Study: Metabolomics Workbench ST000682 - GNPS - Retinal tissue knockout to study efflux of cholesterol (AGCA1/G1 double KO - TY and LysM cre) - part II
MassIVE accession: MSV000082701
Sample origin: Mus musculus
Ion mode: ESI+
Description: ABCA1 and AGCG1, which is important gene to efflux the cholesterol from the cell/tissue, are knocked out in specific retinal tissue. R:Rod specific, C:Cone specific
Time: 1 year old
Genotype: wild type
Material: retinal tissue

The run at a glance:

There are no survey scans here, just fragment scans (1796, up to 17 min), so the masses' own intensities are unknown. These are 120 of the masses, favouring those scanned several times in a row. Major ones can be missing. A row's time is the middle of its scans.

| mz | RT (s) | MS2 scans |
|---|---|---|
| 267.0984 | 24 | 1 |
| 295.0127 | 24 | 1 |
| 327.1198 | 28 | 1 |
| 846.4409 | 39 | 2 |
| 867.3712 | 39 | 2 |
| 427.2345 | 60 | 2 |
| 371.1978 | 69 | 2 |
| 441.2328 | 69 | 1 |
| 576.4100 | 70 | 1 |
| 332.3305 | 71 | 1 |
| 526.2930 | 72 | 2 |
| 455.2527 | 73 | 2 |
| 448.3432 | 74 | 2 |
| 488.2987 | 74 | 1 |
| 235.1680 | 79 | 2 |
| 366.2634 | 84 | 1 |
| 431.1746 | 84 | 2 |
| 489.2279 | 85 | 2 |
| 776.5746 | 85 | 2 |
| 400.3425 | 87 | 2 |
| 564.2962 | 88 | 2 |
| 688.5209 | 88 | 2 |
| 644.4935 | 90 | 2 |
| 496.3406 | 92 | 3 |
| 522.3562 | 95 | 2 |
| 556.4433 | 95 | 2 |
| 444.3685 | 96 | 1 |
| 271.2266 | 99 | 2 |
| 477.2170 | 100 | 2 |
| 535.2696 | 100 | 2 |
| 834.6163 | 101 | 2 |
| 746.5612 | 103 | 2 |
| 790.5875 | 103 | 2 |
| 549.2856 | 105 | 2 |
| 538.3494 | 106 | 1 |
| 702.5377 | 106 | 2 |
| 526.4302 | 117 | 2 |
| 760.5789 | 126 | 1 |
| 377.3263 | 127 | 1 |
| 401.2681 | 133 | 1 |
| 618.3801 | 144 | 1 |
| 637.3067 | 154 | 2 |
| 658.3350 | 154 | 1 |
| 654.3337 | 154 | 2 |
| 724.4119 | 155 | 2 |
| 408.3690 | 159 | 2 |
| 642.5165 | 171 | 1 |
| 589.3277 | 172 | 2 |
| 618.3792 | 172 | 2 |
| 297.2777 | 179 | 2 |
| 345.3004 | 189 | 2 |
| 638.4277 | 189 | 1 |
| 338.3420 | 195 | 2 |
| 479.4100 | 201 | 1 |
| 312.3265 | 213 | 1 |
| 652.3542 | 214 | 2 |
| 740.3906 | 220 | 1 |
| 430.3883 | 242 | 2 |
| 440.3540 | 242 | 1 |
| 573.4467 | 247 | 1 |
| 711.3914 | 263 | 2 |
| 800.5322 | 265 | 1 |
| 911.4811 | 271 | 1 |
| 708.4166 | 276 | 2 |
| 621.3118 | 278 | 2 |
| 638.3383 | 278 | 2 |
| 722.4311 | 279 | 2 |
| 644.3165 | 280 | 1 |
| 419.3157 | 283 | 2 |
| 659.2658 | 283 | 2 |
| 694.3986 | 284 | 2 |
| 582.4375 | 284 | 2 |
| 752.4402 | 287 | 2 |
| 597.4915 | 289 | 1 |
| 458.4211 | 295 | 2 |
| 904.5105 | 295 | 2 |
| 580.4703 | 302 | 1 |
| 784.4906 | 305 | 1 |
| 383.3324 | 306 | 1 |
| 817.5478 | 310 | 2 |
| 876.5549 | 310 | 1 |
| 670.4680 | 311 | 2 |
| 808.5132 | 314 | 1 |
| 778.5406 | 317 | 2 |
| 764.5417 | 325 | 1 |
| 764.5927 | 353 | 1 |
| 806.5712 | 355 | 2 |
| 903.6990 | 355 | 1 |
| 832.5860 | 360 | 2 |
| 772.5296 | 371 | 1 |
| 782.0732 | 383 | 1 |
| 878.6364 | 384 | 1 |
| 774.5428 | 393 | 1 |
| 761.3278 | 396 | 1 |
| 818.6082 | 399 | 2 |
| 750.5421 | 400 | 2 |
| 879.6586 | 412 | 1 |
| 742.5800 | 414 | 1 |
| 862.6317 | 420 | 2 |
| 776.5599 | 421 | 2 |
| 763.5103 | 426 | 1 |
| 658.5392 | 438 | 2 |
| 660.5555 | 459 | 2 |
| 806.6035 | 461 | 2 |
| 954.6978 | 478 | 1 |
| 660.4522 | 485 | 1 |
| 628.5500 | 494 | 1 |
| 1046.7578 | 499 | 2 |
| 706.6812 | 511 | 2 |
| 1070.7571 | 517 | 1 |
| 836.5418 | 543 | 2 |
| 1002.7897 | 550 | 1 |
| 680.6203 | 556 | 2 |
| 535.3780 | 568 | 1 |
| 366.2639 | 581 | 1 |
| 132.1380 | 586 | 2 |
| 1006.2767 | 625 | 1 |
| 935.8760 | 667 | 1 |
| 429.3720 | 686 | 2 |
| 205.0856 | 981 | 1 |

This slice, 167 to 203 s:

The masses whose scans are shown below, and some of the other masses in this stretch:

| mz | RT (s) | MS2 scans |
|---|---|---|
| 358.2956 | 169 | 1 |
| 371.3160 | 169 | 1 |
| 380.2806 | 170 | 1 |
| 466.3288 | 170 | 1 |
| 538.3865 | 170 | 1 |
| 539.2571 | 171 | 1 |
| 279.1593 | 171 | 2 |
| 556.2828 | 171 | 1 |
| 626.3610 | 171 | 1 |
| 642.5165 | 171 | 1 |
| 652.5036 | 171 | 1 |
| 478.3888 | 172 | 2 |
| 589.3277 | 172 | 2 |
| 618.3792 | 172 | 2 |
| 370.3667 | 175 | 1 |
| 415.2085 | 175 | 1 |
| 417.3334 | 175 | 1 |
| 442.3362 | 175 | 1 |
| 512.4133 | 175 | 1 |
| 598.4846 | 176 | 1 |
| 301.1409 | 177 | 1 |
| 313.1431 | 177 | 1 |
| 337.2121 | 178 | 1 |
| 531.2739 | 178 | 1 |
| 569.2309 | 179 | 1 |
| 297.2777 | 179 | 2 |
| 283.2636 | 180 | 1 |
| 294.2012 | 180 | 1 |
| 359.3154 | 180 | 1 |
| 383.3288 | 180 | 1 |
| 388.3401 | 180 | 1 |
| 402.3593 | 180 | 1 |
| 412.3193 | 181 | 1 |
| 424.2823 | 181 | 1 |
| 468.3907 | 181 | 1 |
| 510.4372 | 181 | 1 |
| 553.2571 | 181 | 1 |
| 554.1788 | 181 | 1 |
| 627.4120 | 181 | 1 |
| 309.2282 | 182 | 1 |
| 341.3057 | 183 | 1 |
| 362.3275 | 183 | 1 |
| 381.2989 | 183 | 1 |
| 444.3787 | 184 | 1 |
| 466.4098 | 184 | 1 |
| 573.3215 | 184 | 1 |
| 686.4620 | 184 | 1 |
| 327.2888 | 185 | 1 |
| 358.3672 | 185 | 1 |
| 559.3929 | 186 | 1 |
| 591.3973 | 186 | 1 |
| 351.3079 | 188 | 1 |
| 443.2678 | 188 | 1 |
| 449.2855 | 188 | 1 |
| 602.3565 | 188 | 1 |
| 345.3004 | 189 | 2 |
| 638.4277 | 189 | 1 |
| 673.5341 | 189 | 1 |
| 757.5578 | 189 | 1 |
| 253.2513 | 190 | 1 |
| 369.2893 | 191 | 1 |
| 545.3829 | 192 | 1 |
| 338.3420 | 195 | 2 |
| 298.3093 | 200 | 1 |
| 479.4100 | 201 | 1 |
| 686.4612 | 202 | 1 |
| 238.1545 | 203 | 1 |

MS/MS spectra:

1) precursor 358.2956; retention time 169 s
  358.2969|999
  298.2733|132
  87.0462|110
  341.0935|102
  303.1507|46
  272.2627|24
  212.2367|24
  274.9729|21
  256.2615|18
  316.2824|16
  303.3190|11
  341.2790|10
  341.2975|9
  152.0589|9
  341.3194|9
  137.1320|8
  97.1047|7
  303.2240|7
Ion formula probably C20H40NO4+. The call may need more than this one scan.

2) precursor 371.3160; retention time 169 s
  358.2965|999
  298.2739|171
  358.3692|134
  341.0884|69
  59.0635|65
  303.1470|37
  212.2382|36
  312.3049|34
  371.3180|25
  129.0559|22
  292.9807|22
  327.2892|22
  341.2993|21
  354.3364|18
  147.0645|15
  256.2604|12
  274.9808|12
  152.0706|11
Ion formula C22H43O4+; adduct and structure open. A better scan would help confirm this. Some main peaks are unassigned, so the spectrum may be mixed.

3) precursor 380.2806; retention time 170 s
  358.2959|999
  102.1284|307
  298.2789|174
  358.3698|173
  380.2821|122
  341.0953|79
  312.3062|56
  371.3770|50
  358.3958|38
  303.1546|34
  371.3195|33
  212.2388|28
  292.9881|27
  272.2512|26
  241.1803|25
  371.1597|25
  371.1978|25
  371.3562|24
Ion formula probably C22H38NO4+. A better scan would help confirm this. Some main peaks are unassigned, so the spectrum may be mixed.

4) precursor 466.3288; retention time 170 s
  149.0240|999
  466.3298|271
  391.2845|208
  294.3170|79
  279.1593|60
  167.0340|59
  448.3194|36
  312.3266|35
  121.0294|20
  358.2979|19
Ion C23H49NO6P+, likely [M+H]+ of C23H48NO6P; structure open. Estimated probability 0.89.
Peak formulas, by exact mass:
- 466.3298 C23H49NO6P+ precursor
- 294.3170 C20H40N+
- 149.0240 C8H5O3+

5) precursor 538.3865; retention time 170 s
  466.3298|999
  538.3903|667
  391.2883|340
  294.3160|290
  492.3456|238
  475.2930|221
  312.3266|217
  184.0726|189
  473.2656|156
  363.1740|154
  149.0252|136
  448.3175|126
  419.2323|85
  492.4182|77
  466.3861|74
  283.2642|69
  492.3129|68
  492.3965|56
Ion formula probably C27H57NO7P+. Estimated probability 0.50. Likely class: Glycerophospholipids.
Peak formulas, by exact mass:
- 538.3903 C27H57NO7P+ precursor
- 492.3456 C25H51NO6P+
- 466.3298 C23H49NO6P+
- 448.3175 C23H47NO5P+
- 312.3266 C20H42NO+
- 294.3160 C20H40N+
- 283.2642 C18H35O2+
- 184.0726 C5H15NO4P+

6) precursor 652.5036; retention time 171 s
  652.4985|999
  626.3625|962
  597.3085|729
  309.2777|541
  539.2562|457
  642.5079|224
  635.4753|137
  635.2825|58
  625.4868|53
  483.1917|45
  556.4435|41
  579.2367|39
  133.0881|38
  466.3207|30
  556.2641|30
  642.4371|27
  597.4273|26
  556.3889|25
Ion formula probably C34H70NO10+. A better scan would help confirm this. Some main peaks are unassigned, so the spectrum may be mixed.

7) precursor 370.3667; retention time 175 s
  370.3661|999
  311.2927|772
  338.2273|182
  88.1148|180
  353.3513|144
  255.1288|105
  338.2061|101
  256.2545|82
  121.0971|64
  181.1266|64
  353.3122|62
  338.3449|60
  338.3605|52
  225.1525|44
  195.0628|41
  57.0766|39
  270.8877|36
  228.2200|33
Ion formula probably C23H48NO2+. A better scan would help confirm this.

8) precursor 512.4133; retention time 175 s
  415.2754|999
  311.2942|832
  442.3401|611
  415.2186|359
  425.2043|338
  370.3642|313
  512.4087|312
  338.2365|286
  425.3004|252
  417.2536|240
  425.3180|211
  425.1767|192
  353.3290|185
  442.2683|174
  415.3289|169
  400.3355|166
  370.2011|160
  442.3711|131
Formula: undetermined. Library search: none.

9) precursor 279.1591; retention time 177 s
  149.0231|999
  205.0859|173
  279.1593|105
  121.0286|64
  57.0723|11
Tentatively Dibutyl phthalate, CCCCOC(=O)c1ccccc1C(=O)OCCCC or a related isomer (C16H22O4, [M+H]+). Estimated probability 0.52. Likely class: Benzene and substituted derivatives.
Peak formulas, by exact mass:
- 279.1593 C16H23O4+ precursor
- 205.0859 C12H13O3+
- 149.0231 C8H5O3+
- 121.0286 C7H5O2+
Ranked candidates for C16H22O4 [M+H]+:
- Dibutyl phthalate, CCCCOC(=O)c1ccccc1C(=O)OCCCC (41%)
- Octyl hydrogen phthalate, CCCCCCCCOC(=O)c1ccccc1C(=O)O (10%)
- Butyl isobutyl phthalate, CCCCOC(=O)c1ccccc1C(=O)OCC(C)C (8%)
- other (41%)

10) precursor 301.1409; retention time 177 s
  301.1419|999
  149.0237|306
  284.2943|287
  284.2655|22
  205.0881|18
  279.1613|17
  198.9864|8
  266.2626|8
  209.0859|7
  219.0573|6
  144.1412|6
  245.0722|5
Tentatively Dibutyl phthalate, CCCCOC(=O)c1ccccc1C(=O)OCCCC or a related isomer (C16H22O4, [M+Na]+). Estimated probability 0.63. Likely class: Benzene and substituted derivatives.
Peak formulas, by exact mass:
- 301.1419 C16H22NaO4+ precursor
- 149.0237 C8H5O3+
Ranked candidates for C16H22O4 [M+Na]+:
- Dibutyl phthalate, CCCCOC(=O)c1ccccc1C(=O)OCCCC (36%)
- Diisobutyl phthalate, CC(C)COC(=O)c1ccccc1C(=O)OCC(C)C (14%)
- Dibutyl terephthalate, CCCCOC(=O)c1ccc(C(=O)OCCCC)cc1 (13%)
- bis(2-methylpropyl) benzene-1,4-dicarboxylate, CC(C)COC(=O)c1ccc(C(=O)OCC(C)C)cc1 (4%)
- dibutyl benzene-1,3-dicarboxylate, CCCCOC(=O)c1cccc(C(=O)OCCCC)c1 (3%)
- other (30%)

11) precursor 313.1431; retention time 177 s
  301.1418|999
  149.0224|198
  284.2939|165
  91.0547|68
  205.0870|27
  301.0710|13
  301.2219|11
Ion formula C19H21O4+; adduct and structure open. A better scan would help confirm this.

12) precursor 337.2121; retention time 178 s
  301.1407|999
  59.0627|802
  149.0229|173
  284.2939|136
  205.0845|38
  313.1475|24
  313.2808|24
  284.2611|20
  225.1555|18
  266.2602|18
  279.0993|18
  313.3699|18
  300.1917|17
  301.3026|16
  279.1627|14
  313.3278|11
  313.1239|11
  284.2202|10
Likely metal adduct ion. Estimated probability 0.54.

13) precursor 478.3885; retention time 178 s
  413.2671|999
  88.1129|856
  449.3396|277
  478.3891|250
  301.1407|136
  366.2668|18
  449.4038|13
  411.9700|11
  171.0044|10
Ion formula probably C29H52NO4+. A better scan would help confirm this. Some main peaks are unassigned, so the spectrum may be mixed.

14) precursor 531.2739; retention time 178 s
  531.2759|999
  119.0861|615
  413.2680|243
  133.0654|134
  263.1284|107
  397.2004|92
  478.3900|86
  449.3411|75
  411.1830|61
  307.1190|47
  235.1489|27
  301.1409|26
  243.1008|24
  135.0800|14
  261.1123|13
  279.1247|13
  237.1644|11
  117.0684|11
Ion formula probably C33H39O6+. Another ion of the same compound would help confirm this. Estimated probability 0.65.
Peak formulas, by exact mass:
- 531.2759 C33H39O6+ precursor
- 397.2004 C24H29O5+
- 307.1190 C16H19O6+
- 263.1284 C15H19O4+
- 235.1489 C18H19+
- 133.0654 C9H9O+
- 119.0861 C9H11+

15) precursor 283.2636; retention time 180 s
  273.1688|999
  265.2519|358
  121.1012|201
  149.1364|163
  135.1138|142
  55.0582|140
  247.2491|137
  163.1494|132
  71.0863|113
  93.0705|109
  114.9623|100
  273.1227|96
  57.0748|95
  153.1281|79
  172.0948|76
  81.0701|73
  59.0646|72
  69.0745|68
Ion formula C18H35O2+; adduct and structure open. Some main peaks are unassigned, so the spectrum may be mixed.

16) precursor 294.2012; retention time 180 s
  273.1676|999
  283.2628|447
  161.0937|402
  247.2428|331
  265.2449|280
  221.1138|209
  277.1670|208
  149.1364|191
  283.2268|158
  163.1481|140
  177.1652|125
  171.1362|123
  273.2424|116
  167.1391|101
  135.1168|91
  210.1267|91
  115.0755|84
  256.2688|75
Small ions: 163.1481 C12H19+, 135.1168 C10H15+, 115.0755 C6H11O2+. Formula: undetermined. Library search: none.

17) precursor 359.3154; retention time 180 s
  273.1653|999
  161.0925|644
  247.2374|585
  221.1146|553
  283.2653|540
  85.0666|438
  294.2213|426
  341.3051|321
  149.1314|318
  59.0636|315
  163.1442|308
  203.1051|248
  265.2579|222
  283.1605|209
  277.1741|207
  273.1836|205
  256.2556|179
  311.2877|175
Ion formula probably C21H43O4+. A better scan would help confirm this. Some main peaks are unassigned, so the spectrum may be mixed.

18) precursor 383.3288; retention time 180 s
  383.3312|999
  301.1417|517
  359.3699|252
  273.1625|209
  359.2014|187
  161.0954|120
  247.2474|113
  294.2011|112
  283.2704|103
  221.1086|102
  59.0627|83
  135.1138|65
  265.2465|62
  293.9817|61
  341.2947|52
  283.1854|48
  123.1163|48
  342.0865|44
Small ions: 123.1163 C9H15+. Formula: undetermined. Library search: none.

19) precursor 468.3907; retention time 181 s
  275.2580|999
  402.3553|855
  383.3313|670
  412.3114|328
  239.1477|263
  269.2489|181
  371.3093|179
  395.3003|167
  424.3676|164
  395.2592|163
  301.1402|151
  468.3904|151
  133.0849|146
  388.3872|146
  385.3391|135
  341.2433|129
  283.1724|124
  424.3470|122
Ion formula probably C24H54NO7+. A better scan would help confirm this.

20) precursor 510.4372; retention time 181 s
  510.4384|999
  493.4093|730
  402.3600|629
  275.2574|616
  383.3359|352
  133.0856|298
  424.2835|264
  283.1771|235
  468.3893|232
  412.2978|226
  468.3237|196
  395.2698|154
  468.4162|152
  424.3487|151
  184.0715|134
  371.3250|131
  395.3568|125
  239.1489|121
Losses from the precursor: NH3 to 493.4093, C3H6 to 468.3893. Formula: undetermined. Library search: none.

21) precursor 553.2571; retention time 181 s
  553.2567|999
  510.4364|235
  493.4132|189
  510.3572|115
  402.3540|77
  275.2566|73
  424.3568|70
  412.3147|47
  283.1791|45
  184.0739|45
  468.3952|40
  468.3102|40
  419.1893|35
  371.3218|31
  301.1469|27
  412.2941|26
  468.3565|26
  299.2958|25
Ion formula probably C33H38NaO6+. Another ion of the same compound would help confirm this.

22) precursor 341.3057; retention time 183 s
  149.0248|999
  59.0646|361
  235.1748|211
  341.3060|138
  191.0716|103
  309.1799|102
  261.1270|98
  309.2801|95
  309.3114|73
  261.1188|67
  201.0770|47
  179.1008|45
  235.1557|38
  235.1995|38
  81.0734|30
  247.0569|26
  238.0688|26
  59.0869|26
Ion formula probably C21H41O3+. Another ion of the same compound would help confirm this. Some main peaks are unassigned, so the spectrum may be mixed.

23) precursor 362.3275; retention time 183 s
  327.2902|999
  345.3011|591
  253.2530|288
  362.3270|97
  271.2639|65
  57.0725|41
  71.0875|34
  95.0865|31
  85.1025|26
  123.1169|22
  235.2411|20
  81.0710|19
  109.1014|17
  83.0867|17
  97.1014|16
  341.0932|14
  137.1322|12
Likely the lipid MG 17:0 (C20H40O4, [M+NH4]+). Estimated probability 0.83.
Peak formulas, by exact mass:
- 362.3270 C20H44NO4+ precursor
- 345.3011 C20H41O4+
- 327.2902 C20H39O3+
- 271.2639 C17H35O2+
- 253.2530 C17H33O+

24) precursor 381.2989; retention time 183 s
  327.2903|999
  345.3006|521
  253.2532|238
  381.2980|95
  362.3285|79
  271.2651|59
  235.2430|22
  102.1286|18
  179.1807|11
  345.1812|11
Tentatively the lipid MG 18:0 (C21H42O4, [M+Na]+). Estimated probability 0.54.
Peak formulas, by exact mass:
- 381.2980 C21H42NaO4+ precursor
- 345.3006 C20H41O4+
- 327.2903 C20H39O3+
- 253.2532 C17H33O+

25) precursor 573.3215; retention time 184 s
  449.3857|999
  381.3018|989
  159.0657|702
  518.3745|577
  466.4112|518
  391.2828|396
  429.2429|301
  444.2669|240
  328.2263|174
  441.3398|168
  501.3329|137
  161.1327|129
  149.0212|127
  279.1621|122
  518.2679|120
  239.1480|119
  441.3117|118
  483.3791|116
Small ions: 161.1327 C12H17+. Formula: undetermined. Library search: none.

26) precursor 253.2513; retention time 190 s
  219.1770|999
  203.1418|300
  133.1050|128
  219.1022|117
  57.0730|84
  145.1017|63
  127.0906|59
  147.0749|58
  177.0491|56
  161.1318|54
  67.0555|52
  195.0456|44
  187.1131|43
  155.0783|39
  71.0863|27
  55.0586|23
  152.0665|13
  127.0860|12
Formula: undetermined. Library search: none.

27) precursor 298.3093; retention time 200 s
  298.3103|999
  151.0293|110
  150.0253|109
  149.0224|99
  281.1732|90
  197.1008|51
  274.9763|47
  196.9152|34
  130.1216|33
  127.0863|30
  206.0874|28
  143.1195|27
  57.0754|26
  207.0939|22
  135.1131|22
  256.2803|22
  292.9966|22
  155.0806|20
Ion formula probably C19H40NO+. A better scan would help confirm this.

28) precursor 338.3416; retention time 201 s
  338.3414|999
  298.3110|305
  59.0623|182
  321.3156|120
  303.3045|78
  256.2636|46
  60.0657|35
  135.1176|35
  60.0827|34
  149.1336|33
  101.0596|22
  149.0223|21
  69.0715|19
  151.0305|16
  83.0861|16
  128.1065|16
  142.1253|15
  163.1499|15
Ion formula C22H44NO+; adduct and structure open. Estimated probability 0.97.
Peak formulas, by exact mass:
- 338.3414 C22H44NO+ precursor
- 321.3156 C22H41O+
- 303.3045 C22H39+
- 298.3110 C19H40NO+
- 256.2636 C16H34NO+
- 135.1176 C10H15+
- 128.1065 C7H14NO+
- 83.0861 C6H11+

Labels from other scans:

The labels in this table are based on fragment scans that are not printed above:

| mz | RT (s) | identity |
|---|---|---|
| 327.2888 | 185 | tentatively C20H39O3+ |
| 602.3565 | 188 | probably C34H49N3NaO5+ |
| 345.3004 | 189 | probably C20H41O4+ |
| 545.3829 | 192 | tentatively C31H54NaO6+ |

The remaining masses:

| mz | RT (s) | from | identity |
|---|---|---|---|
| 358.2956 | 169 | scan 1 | tentatively C20H40NO4+ |
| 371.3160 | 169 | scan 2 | probably C22H43O4+ (the spectrum may be mixed) |
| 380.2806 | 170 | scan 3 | tentatively C22H38NO4+ (the spectrum may be mixed) |
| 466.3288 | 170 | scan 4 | probably C23H48NO6P [M+H]+ |
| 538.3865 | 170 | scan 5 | tentatively C27H57NO7P+ |
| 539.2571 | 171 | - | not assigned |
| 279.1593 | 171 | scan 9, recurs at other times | tentatively Dibutyl phthalate or an isomer, C16H22O4 [M+H]+, usually a lab contaminant (perhaps background, or a peak's tail) |
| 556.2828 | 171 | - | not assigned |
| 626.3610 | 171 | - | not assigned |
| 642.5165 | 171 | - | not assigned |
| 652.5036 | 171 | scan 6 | tentatively C34H70NO10+ (the spectrum may be mixed) |
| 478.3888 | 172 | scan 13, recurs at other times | tentatively C29H52NO4+ (the spectrum may be mixed) (perhaps background, or a peak's tail) |
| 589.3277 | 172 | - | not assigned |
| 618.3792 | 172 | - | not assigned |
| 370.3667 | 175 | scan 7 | tentatively C23H48NO2+ |
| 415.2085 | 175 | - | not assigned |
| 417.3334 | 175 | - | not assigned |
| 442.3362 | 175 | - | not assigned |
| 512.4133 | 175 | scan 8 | not assigned |
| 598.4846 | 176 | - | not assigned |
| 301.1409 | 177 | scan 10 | tentatively Dibutyl phthalate or an isomer, C16H22O4 [M+Na]+, usually a lab contaminant |
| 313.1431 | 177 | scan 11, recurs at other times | probably C19H21O4+ (perhaps background, or a peak's tail) |
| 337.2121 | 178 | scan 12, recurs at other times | probably a metal adduct ion (perhaps background, or a peak's tail) |
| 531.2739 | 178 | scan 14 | tentatively C33H39O6+ |
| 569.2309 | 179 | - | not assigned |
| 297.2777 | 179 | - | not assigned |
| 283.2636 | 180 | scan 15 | probably C18H35O2+ (the spectrum may be mixed) |
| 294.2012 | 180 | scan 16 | not assigned |
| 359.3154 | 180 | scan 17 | tentatively C21H43O4+ (the spectrum may be mixed) |
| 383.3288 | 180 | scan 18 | not assigned |
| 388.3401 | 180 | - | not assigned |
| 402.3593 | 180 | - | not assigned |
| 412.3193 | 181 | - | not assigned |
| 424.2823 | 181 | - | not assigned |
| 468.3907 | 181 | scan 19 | tentatively C24H54NO7+ |
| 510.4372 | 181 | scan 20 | not assigned |
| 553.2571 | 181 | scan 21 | tentatively C33H38NaO6+ |
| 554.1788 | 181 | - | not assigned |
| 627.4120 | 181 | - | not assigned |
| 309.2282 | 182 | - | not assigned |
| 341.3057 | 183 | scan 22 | tentatively C21H41O3+ (the spectrum may be mixed) |
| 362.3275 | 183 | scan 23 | likely MG 17:0, C20H40O4 [M+NH4]+ |
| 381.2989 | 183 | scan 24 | tentatively MG 18:0, C21H42O4 [M+Na]+ |
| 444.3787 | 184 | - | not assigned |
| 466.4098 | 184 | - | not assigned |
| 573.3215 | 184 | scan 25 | not assigned |
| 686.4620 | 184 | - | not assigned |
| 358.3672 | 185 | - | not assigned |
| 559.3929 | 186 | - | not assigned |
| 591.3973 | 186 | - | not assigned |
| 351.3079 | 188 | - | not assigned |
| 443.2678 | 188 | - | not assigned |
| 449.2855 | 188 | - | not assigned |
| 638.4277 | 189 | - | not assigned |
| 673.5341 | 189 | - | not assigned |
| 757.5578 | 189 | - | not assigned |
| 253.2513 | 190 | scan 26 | not assigned |
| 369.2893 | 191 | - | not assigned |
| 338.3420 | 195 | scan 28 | C22H44NO+ |
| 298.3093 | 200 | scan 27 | tentatively C19H40NO+ |
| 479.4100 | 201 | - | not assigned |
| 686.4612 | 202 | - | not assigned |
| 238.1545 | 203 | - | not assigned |